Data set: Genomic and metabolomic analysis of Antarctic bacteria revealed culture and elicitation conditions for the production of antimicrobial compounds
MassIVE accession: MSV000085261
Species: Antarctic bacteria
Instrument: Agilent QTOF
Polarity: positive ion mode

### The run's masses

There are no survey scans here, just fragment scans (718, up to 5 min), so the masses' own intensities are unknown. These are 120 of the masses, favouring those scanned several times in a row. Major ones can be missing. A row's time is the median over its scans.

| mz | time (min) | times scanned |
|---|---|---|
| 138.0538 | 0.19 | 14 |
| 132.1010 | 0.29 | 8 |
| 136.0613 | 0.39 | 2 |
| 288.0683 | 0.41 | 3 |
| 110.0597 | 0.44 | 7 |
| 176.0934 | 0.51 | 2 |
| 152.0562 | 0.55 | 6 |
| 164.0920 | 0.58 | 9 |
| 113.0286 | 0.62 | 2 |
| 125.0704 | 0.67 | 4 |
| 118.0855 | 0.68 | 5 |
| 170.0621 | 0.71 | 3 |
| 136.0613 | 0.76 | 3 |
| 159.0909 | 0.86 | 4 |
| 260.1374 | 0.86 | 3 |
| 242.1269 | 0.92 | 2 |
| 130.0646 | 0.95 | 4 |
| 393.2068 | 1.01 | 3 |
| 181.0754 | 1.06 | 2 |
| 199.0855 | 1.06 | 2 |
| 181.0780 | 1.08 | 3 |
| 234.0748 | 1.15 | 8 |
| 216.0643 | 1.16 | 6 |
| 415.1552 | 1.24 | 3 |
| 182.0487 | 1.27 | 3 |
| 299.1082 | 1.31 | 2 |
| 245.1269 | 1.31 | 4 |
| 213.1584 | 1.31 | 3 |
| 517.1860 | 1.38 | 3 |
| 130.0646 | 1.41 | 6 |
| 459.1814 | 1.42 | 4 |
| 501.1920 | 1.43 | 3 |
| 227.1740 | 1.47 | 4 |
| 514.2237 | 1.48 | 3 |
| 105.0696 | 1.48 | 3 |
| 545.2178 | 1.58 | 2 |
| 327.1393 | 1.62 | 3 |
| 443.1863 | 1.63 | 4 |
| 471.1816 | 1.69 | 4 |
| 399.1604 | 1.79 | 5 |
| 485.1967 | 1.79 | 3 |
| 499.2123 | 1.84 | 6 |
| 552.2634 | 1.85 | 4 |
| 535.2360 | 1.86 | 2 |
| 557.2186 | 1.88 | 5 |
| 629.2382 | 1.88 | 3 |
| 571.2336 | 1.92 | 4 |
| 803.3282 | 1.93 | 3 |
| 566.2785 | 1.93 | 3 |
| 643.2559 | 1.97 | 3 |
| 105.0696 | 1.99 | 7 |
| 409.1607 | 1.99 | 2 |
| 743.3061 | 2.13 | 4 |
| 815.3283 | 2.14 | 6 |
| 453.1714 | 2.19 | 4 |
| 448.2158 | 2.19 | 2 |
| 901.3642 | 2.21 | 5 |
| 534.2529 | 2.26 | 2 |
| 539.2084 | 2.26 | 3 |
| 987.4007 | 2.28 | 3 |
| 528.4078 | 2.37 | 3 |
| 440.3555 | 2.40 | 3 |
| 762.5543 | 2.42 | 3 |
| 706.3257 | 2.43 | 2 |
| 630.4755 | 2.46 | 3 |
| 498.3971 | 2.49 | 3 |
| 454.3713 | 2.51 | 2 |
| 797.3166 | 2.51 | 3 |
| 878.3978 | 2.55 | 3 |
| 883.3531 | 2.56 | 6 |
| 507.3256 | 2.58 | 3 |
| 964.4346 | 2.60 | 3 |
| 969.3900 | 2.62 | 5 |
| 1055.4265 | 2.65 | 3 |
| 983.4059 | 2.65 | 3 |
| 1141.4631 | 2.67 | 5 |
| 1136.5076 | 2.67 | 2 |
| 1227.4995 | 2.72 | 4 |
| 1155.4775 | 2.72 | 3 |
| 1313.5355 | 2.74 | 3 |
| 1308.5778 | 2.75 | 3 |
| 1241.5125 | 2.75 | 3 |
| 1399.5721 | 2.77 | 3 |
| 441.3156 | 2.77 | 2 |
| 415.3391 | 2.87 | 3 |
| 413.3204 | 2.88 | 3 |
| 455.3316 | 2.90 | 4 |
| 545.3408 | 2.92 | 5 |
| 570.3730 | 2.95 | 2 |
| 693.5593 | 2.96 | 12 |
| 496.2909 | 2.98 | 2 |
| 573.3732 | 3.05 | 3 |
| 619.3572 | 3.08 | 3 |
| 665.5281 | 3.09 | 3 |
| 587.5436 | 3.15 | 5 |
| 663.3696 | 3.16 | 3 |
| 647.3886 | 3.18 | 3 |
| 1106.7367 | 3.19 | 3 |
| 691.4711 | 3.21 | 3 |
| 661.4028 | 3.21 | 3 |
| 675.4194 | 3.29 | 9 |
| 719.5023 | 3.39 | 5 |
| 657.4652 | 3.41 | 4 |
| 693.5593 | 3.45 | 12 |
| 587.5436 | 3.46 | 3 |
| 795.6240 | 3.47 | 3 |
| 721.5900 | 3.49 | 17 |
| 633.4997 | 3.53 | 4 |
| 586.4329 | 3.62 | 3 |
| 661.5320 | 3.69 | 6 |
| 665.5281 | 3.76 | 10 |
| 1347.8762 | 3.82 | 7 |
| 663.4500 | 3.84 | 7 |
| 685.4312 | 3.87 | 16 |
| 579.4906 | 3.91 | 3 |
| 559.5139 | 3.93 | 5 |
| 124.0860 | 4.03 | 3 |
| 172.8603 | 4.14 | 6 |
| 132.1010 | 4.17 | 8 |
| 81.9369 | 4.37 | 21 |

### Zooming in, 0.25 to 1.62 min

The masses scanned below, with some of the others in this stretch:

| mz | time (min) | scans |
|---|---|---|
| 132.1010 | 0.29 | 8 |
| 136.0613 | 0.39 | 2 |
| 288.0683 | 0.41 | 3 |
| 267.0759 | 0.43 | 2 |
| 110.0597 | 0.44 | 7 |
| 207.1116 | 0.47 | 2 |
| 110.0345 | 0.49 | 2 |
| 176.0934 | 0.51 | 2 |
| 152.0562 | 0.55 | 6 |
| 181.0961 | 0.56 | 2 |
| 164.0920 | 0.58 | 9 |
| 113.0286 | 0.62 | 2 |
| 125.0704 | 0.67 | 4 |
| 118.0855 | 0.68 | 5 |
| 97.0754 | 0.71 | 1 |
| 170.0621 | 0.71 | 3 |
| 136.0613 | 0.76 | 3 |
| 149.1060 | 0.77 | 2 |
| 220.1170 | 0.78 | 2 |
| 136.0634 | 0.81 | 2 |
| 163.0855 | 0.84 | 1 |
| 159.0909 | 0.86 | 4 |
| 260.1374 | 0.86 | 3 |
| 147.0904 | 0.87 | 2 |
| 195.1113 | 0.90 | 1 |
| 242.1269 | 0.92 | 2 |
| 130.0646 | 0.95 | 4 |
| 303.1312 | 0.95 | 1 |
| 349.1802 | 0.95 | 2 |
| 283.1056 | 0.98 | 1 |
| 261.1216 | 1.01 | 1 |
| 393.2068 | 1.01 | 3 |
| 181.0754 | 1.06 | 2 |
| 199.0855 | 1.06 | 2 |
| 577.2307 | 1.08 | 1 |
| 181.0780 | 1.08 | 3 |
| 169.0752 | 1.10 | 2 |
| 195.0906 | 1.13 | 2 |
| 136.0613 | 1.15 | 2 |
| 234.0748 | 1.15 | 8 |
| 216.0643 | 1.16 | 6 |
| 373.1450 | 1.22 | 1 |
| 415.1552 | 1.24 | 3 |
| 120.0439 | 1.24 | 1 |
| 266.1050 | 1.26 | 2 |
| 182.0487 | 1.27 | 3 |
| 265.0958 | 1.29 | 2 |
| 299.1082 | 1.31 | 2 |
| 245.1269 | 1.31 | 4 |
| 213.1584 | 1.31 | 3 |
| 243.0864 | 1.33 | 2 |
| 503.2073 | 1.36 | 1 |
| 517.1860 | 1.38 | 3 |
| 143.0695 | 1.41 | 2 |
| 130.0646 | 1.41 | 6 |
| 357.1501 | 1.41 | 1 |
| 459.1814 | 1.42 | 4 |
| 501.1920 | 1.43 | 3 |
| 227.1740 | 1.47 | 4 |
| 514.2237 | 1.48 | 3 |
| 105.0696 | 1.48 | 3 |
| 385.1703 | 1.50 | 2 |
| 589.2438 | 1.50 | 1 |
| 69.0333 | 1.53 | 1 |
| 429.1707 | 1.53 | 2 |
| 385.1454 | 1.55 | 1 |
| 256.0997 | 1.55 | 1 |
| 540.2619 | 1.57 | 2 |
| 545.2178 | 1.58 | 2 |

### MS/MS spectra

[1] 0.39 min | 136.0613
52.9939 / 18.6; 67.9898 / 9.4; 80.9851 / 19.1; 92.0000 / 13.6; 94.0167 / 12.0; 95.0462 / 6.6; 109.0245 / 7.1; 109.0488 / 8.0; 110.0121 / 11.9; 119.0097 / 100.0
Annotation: Tentative composition C5H6N5+. Some main peaks are unassigned, so the spectrum may be mixed.

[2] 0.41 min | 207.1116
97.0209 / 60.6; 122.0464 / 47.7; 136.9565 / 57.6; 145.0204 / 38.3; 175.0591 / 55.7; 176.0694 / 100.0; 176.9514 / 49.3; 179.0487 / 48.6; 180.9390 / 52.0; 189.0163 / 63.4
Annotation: Tentative composition C11H15N2O2+. This scan alone may not settle the call.

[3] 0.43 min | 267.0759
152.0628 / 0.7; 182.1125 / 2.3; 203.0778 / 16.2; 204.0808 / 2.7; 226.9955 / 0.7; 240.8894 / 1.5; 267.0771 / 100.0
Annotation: Tentative composition C10H16N2NaO3S+. This scan alone may not settle the call. (p = 0.69).
Candidates for C10H16N2O3S [M+Na]+, with the chance of each: Cyclo(L-Pro-OMet), C[S+]([O-])CCC1NC(=O)C2CCCN2C1=O, p=26%; other, p=74%
Fragment ions: 267.0771: precursor; 203.0778: C9H12N2NaO2+ (CH4OS lost)

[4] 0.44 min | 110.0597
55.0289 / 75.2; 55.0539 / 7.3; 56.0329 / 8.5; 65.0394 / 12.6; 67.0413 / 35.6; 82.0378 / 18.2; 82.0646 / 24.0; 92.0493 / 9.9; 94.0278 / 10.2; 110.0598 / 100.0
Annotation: Ion C6H8NO+, likely [M+H]+ of C6H7NO; structure open.

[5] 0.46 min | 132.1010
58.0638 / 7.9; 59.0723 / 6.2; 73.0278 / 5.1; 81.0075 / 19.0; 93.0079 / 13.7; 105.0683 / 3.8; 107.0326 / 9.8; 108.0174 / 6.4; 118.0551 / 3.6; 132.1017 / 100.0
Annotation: Ion C6H14NO2+, likely [M+H]+ of C6H13NO2; structure open.

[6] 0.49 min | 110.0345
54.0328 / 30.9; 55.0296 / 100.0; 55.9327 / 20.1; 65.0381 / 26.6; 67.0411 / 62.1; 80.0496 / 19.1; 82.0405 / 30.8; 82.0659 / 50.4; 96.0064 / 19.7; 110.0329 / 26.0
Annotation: Ion formula C4H4N3O+; adduct and structure open. May be an in-source fragment.

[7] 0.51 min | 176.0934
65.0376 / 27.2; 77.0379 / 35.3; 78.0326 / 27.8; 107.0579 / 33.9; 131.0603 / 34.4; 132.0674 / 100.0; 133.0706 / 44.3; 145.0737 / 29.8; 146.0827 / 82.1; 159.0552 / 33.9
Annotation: Precursor loses CH2O to 146.0827.

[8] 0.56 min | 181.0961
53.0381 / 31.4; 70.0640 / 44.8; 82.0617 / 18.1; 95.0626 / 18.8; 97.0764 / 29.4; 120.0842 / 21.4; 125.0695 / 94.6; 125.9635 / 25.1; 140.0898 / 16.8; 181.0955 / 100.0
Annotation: Tentative composition C9H13N2O2+.

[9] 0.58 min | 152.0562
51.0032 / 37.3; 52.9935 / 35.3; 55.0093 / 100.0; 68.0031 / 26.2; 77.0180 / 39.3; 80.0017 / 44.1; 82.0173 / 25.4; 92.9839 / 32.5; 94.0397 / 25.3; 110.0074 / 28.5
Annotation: Tentative composition C5H6N5O+. Some main peaks are unassigned, so the spectrum may be mixed.

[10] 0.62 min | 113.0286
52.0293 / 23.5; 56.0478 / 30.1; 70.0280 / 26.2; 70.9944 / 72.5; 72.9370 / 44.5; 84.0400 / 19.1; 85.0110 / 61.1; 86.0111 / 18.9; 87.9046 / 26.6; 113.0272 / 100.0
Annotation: No confident match or formula.

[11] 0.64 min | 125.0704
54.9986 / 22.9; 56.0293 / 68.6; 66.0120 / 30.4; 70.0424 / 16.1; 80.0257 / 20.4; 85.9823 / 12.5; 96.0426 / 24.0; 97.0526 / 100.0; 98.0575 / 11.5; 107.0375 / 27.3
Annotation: Tentative composition C6H9N2O+. (p = 0.57).
Candidates for C6H8N2O [M+H]+, with the chance of each: 2,3-dihydro-1H-imidazo[5,1-c][1,4]oxazine, C1=CN2CNCC2=CO1, p=9%; 2,3-dihydro-1H-pyrazolo[5,1-c][1,4]oxazine, C1=CN2NCCC2=CO1, p=7%; 2,3,3a,4-tetrahydro-[1,3]oxazolo[4,5-b]pyridine, C1=CNC2NCOC2=C1, p=5%; other, p=79%
Fragment ions: 96.0426: C5H6NO+ (CH3N lost)

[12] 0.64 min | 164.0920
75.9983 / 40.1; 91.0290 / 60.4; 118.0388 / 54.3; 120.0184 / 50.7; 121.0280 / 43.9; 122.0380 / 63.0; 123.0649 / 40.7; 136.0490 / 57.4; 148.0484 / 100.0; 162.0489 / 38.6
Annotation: Tentative composition C7H10N5+.

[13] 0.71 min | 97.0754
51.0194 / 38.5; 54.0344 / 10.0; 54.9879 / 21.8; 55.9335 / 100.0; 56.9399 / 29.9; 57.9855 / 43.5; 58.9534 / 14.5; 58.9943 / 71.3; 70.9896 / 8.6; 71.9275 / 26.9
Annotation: Tentative composition C5H9N2+. Some main peaks are unassigned, so the spectrum may be mixed.

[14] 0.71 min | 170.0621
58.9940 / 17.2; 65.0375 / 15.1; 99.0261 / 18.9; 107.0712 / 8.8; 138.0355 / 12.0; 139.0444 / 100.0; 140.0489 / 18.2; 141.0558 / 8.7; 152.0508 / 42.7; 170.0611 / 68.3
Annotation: Ion C8H12NOS+, likely [M+H]+ of C8H11NOS; structure open. (p = 0.96).
Fragment ions: 170.0611: precursor; 152.0508: C8H10NS+ (H2O lost); 138.0355: C7H8NS+ (CH4O lost); 99.0261: C5H7S+ (C3H5NO lost); 65.0375: C5H5+; 58.9940: C2H3S+

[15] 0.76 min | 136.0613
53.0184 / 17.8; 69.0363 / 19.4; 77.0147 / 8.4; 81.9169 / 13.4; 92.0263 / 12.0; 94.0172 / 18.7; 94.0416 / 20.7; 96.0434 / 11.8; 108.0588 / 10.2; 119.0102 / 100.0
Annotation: Tentative composition C5H6N5+. Some main peaks are unassigned, so the spectrum may be mixed.

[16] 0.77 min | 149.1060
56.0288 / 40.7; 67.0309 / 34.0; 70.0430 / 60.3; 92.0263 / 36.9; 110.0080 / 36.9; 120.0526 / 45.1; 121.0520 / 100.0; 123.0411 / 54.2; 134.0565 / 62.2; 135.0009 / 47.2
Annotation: Tentative composition C9H13N2+. This scan alone may not settle the call.

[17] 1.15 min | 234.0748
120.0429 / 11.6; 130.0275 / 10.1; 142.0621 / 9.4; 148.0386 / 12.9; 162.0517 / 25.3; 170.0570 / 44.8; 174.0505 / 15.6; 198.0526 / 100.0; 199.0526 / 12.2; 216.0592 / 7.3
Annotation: Ion formula C12H12NO4+; adduct and structure open. (p = 1.00).
Fragment ions: 198.0526: C12H8NO2+ (2 H2O lost); 148.0386: C8H6NO2+ (C4H6O2 lost); 120.0429: C7H6NO+

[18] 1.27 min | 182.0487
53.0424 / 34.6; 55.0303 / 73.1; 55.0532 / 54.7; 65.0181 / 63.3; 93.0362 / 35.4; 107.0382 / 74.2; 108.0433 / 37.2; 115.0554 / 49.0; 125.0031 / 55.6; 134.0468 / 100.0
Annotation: Tentatively 6-Methylthioguanine, CSc1nc(N)nc2[nH]cnc12 (C6H7N5S, [M+H]+). (p = 0.58). Likely class: Imidazopyrimidines.
Candidates for C6H7N5S [M+H]+, with the chance of each: 6-Methylthioguanine, CSc1nc(N)nc2[nH]cnc12, p=58%; other, p=42%
Fragment ions: 134.0468: C5H4N5+ (CH4S lost); 55.0303: C2H3N2+

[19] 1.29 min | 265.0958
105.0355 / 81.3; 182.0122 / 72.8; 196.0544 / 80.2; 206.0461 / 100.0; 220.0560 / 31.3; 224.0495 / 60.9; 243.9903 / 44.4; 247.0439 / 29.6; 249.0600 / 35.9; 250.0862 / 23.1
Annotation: Tentative composition C16H13N2O2+. This scan alone may not settle the call.

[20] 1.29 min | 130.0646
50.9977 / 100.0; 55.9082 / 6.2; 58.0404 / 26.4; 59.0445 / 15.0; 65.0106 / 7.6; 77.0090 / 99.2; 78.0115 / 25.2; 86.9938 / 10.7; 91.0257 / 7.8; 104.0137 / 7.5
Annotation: Ion formula C9H8N+; adduct and structure open. This scan alone may not settle the call. Some main peaks are unassigned, so the spectrum may be mixed.

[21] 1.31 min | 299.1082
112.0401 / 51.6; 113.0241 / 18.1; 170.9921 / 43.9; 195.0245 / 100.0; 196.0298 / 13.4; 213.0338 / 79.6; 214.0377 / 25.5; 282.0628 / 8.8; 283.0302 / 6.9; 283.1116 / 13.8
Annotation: Small ions: 113.0241 C5H5O3+, 112.0401 C5H6NO2+.

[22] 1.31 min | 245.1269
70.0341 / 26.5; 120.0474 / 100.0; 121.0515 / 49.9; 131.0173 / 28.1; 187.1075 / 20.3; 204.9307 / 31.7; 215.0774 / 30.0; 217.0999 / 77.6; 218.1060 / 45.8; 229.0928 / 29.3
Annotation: Tentative composition C14H17N2O2+. This scan alone may not settle the call.

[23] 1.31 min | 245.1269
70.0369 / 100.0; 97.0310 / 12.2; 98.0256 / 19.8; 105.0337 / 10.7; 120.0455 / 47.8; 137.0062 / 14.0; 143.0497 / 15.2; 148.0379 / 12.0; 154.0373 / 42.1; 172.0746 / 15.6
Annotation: Tentative composition C14H17N2O2+. This scan alone may not settle the call. Some main peaks are unassigned, so the spectrum may be mixed.

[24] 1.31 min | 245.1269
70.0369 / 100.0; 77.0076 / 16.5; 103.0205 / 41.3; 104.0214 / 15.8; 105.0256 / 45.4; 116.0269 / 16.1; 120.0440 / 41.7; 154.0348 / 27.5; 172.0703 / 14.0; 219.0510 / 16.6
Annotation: Tentative composition C14H17N2O2+. This scan alone may not settle the call. Some main peaks are unassigned, so the spectrum may be mixed.

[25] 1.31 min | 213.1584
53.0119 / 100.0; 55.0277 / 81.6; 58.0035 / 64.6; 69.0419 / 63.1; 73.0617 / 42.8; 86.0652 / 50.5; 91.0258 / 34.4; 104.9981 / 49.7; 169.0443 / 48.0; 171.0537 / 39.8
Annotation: Small ions: 55.0277 C2H3N2+, 53.0119 C2HN2+. Tentative formulas, best first: C11H21N2O2+, score 0.12.

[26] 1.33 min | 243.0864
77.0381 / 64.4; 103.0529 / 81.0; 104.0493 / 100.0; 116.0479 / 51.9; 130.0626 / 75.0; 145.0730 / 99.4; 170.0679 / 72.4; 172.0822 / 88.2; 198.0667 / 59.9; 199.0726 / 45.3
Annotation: Tentatively lumichrome, Cc1cc2nc3[nH]c(=O)[nH]c(=O)c3nc2cc1C (C12H10N4O2, [M+H]+).

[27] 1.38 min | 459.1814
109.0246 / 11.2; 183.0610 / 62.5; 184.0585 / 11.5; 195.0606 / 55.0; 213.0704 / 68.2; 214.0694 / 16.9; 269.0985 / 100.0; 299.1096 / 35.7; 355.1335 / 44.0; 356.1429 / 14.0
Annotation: Ion C19H32NaO11+, likely [M+Na]+ of C19H32O11; structure open. (p = 0.95). Likely class: Carboxylic acids and derivatives.
Candidates for C19H32O11 [M+Na]+, with the chance of each: CC(O)CC(=O)OC(C)CC(=O)OC(C)CC(=O)OC(C)CC(=O)OCC(O)CO, p=39%; other, p=61%
Fragment ions: 355.1335: C15H24NaO8+; 213.0704: C17H9+; 195.0606: C8H12NaO4+; 183.0610: C7H12NaO4+; 109.0246: C4H6NaO2+

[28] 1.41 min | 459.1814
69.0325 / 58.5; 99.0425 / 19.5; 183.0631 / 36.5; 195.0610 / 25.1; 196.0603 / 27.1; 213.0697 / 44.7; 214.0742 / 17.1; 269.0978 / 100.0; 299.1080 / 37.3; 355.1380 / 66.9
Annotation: Ion C19H32NaO11+, likely [M+Na]+ of C19H32O11; structure open. (p = 0.92). Likely class: Carboxylic acids and derivatives. This scan alone may not settle the call.
Candidates for C19H32O11 [M+Na]+, with the chance of each: CC(O)CC(=O)OC(C)CC(=O)OC(C)CC(=O)OC(C)CC(=O)OCC(O)CO, p=35%; other, p=65%
Fragment ions: 299.1080: C12H20NaO7+; 269.0978: C11H18NaO6+; 213.0697: C17H9+; 195.0610: C8H12NaO4+

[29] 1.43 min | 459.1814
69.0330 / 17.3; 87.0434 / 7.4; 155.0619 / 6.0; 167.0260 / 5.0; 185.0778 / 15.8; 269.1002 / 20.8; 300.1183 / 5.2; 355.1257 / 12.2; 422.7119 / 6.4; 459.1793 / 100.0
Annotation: Ion C19H32NaO11+, likely [M+Na]+ of C19H32O11; structure open. (p = 0.92). Likely class: Carboxylic acids and derivatives. This scan alone may not settle the call.
Candidates for C19H32O11 [M+Na]+, with the chance of each: CC(O)CC(=O)OC(C)CC(=O)OC(C)CC(=O)OC(C)CC(=O)OCC(O)CO, p=35%; other, p=65%
Fragment ions: 459.1793: precursor; 355.1257: C13H23O11+; 185.0778: C7H14NaO4+; 87.0434: C4H7O2+; 69.0330: C4H5O+

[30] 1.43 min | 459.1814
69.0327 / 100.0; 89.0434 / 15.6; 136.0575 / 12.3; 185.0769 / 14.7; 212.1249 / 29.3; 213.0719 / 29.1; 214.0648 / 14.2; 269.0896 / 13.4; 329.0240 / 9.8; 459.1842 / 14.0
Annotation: Ion C19H32NaO11+, likely [M+Na]+ of C19H32O11; structure open. (p = 0.92). Likely class: Carboxylic acids and derivatives. This scan alone may not settle the call.
Candidates for C19H32O11 [M+Na]+, with the chance of each: CC(O)CC(=O)OC(C)CC(=O)OC(C)CC(=O)OC(C)CC(=O)OCC(O)CO, p=35%; other, p=65%
Fragment ions: 459.1842: precursor; 213.0719: C8H14NaO5+; 185.0769: C7H14NaO4+; 69.0327: C4H5O+

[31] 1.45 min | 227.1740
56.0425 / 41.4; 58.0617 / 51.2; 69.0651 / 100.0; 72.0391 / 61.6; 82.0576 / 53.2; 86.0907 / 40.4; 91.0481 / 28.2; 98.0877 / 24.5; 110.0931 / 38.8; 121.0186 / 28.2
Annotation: Tentative composition C12H23N2O2+. This scan alone may not settle the call. Some main peaks are unassigned, so the spectrum may be mixed.

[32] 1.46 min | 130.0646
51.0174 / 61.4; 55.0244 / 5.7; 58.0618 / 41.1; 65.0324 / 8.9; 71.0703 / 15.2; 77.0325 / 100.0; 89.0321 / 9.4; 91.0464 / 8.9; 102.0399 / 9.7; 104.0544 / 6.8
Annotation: Ion formula C9H8N+; adduct and structure open. This scan alone may not settle the call. Some main peaks are unassigned, so the spectrum may be mixed.

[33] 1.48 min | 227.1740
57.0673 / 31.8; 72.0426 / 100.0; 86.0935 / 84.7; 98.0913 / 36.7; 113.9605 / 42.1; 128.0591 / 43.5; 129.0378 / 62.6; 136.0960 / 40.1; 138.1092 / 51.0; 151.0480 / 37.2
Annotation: Tentative composition C12H23N2O2+. This scan alone may not settle the call. Some main peaks are unassigned, so the spectrum may be mixed.

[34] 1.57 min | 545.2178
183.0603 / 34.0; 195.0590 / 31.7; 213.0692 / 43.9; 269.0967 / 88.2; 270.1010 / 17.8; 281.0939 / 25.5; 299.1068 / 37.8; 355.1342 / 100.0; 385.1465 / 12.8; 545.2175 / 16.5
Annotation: Ion C23H38NaO13+, likely [M+Na]+ of C23H38O13; structure open. (p = 0.97). Likely class: Carboxylic acids and derivatives.
Fragment ions: 545.2175: precursor; 213.0692: C17H9+; 183.0603: C7H12NaO4+

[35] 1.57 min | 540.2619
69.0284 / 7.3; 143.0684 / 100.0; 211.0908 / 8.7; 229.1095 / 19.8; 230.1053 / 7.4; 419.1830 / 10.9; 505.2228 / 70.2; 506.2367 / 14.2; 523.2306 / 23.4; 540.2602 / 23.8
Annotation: Appears at about the same time as scan 34, and together they fit one molecule, C23H38O13, as [M+Na]+ there and [M+NH4]+ here. That would make the ion C23H42NO13+.
Fragment ions: 540.2602: precursor; 505.2228: C23H37O12+ (H2O + NH3 lost); 143.0684: C7H11O3+

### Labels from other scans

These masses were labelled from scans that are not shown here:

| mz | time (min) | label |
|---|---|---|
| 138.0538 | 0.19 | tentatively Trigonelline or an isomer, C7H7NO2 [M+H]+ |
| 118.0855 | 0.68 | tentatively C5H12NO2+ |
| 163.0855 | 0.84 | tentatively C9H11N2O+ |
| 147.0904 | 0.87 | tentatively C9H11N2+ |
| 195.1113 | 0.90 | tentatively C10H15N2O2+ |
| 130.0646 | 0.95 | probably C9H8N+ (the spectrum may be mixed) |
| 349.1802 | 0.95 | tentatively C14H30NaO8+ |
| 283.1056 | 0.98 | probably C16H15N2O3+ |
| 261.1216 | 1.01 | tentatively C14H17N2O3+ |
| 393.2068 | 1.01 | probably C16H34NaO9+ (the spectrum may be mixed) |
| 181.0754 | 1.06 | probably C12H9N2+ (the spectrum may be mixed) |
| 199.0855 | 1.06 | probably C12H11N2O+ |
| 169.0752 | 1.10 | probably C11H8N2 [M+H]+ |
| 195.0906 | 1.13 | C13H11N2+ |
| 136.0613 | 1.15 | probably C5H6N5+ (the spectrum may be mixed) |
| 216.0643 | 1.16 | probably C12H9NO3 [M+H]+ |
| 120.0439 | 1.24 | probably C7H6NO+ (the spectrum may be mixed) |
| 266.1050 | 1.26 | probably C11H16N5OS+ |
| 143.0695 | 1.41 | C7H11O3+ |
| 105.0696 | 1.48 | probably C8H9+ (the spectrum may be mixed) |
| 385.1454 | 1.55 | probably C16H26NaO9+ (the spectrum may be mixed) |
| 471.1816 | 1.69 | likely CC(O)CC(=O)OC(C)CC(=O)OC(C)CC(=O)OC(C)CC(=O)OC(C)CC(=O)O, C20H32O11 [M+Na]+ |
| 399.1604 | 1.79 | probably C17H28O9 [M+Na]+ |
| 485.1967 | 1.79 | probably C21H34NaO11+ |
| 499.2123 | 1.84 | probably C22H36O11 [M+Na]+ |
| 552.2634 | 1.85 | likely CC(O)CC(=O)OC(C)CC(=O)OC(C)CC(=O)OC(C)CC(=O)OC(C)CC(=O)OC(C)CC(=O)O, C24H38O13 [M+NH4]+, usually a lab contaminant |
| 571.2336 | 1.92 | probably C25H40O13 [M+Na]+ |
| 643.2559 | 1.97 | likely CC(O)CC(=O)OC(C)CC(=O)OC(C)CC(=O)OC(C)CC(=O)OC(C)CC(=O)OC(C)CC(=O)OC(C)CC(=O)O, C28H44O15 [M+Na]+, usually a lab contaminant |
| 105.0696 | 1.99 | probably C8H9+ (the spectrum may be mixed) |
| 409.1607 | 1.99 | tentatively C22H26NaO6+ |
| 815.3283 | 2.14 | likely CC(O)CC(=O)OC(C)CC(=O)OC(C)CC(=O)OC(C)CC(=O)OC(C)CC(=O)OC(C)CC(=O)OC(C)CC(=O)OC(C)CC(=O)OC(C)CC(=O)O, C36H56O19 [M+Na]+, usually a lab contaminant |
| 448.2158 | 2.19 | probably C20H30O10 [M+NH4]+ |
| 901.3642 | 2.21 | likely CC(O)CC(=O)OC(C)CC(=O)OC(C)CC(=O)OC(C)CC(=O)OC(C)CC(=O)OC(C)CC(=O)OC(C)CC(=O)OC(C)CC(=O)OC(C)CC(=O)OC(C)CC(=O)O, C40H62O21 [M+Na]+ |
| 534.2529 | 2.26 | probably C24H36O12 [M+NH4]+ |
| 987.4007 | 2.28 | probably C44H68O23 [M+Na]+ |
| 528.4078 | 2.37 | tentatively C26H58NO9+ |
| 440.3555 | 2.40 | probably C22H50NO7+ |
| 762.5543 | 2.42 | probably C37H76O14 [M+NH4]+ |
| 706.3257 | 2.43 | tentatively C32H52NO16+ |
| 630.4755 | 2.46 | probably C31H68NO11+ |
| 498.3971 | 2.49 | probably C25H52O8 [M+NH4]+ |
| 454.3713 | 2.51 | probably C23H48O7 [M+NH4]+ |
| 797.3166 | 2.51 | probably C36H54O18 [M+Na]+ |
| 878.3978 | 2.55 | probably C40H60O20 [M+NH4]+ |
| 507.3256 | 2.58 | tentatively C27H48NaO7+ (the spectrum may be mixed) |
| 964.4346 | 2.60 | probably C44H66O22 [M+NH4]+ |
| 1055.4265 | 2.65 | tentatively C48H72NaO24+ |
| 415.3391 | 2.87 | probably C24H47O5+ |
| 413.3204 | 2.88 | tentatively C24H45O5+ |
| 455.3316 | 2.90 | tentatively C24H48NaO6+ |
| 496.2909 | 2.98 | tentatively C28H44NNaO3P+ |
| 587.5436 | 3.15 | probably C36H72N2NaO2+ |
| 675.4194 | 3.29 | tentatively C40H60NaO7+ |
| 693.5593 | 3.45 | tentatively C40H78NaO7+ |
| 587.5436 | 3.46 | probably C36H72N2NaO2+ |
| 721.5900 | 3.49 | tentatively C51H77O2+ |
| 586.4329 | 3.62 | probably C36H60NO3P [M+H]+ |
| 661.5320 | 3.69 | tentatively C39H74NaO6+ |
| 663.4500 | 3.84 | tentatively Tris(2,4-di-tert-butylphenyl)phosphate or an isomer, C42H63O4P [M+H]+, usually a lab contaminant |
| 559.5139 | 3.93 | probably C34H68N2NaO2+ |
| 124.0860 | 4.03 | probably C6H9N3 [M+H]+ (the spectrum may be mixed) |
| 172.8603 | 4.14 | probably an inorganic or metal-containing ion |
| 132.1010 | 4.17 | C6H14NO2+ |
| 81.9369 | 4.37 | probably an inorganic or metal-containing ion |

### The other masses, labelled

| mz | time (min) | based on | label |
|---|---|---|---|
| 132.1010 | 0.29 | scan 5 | probably C6H13NO2 [M+H]+ |
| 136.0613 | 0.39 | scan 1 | tentatively C5H6N5+ (the spectrum may be mixed) |
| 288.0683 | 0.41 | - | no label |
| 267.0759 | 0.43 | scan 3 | tentatively C10H16N2NaO3S+ |
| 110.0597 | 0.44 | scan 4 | probably C6H7NO [M+H]+ |
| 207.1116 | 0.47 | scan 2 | tentatively C11H15N2O2+ |
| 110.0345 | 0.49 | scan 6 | probably C4H4N3O+ |
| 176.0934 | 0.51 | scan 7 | no label |
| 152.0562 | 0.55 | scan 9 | tentatively C5H6N5O+ (the spectrum may be mixed) |
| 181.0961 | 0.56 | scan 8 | tentatively C9H13N2O2+ |
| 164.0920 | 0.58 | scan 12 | tentatively C7H10N5+ |
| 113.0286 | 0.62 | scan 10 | no label |
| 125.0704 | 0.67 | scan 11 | tentatively C6H9N2O+ |
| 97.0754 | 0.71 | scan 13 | tentatively C5H9N2+ (the spectrum may be mixed) |
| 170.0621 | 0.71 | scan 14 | probably C8H11NOS [M+H]+ |
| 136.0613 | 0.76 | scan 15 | tentatively C5H6N5+ (the spectrum may be mixed) |
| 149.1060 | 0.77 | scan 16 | tentatively C9H13N2+ |
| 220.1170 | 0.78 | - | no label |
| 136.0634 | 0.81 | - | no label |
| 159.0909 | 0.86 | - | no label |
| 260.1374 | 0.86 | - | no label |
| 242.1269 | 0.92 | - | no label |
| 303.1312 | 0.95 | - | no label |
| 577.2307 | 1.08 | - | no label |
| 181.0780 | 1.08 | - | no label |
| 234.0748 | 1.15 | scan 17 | C12H12NO4+ |
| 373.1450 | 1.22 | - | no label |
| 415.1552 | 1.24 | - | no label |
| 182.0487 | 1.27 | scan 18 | tentatively 6-Methylthioguanine, C6H7N5S [M+H]+ |
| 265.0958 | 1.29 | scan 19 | tentatively C16H13N2O2+ |
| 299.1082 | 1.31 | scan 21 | no label |
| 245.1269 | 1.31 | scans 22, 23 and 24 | tentatively C14H17N2O2+ |
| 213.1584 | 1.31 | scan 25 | no label |
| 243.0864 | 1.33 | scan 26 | tentatively lumichrome, C12H10N4O2 [M+H]+ |
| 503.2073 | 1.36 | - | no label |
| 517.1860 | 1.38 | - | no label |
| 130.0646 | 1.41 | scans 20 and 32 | probably C9H8N+ (the spectrum may be mixed) |
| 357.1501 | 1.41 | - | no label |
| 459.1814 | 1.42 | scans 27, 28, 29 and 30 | probably C19H32O11 [M+Na]+ |
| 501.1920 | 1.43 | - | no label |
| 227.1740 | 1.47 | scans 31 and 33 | tentatively C12H23N2O2+ (the spectrum may be mixed) |
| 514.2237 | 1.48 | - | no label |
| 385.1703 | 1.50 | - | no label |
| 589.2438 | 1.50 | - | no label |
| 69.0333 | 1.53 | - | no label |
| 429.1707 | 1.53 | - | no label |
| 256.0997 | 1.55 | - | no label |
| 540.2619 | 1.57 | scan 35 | probably C23H38O13 [M+NH4]+ |
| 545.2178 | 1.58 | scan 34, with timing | probably [M+Na]+ of the molecule that gives 540.2619 (C23H38O13) |
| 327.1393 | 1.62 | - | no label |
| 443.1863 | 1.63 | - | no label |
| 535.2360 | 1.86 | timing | probably [M+H]+ of the molecule that gives 552.2634 (C24H38O13), usually a lab contaminant |
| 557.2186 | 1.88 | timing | probably [M+Na]+ of the molecule that gives 552.2634 (C24H38O13), usually a lab contaminant |
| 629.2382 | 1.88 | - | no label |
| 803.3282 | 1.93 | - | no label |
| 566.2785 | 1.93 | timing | probably [M+NH4]+ of the molecule that gives 571.2336 (C25H40O13) |
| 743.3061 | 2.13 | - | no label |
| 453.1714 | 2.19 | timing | probably [M+Na]+ of the molecule that gives 448.2158 (C20H30O10) |
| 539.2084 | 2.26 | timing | probably [M+Na]+ of the molecule that gives 534.2529 (C24H36O12) |
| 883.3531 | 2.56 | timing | probably [M+Na]+ of the molecule that gives 878.3978 (C40H60O20) |
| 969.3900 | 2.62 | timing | probably [M+Na]+ of the molecule that gives 964.4346 (C44H66O22) |
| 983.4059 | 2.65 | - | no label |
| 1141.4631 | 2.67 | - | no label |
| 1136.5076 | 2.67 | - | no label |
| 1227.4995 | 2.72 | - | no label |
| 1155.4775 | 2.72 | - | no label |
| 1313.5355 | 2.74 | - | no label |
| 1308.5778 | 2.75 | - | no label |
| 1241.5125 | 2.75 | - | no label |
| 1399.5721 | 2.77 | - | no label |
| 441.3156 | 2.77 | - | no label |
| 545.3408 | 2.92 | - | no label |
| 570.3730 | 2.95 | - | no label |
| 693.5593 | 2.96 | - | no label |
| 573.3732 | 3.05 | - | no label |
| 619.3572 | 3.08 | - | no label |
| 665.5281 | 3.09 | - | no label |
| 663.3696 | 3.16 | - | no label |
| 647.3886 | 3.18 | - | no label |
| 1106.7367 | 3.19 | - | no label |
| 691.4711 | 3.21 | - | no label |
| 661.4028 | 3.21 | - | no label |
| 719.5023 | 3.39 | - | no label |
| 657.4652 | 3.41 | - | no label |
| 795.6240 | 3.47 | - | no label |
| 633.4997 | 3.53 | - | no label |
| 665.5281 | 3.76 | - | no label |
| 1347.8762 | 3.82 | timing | probably [2M+Na]+ of the molecule that gives 663.4500 (tentatively Tris(2,4-di-tert-butylphenyl)phosphate or an isomer), usually a lab contaminant |
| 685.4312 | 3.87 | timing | probably [M+Na]+ of the molecule that gives 663.4500 (tentatively Tris(2,4-di-tert-butylphenyl)phosphate or an isomer), usually a lab contaminant |
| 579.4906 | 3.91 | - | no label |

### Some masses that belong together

- At 1.57 min, 2 masses probably come from one molecule, C23H38O13: 540.2619 [M+NH4]+ and 545.2178 [M+Na]+.
- At 1.85 min, 3 masses probably come from one molecule, likely CC(O)CC(=O)OC(C)CC(=O)OC(C)CC(=O)OC(C)CC(=O)OC(C)CC(=O)OC(C)CC(=O)O (C24H38O13), usually a lab contaminant: 552.2634 [M+NH4]+, 535.2360 [M+H]+ and 557.2186 [M+Na]+.
- At 1.92 min, 2 masses probably come from one molecule, C25H40O13: 571.2336 [M+Na]+ and 566.2785 [M+NH4]+.
- At 2.19 min, 2 masses probably come from one molecule, C20H30O10: 448.2158 [M+NH4]+ and 453.1714 [M+Na]+.
- At 2.26 min, 2 masses probably come from one molecule, C24H36O12: 534.2529 [M+NH4]+ and 539.2084 [M+Na]+.
- At 2.55 min, 2 masses probably come from one molecule, C40H60O20: 878.3978 [M+NH4]+ and 883.3531 [M+Na]+.
- At 2.60 min, 2 masses probably come from one molecule, C44H66O22: 964.4346 [M+NH4]+ and 969.3900 [M+Na]+.
- At 3.84 min, 3 masses probably come from one molecule, tentatively Tris(2,4-di-tert-butylphenyl)phosphate or an isomer (C42H63O4P), usually a lab contaminant: 663.4500 [M+H]+, 685.4312 [M+Na]+ and 1347.8762 [2M+Na]+.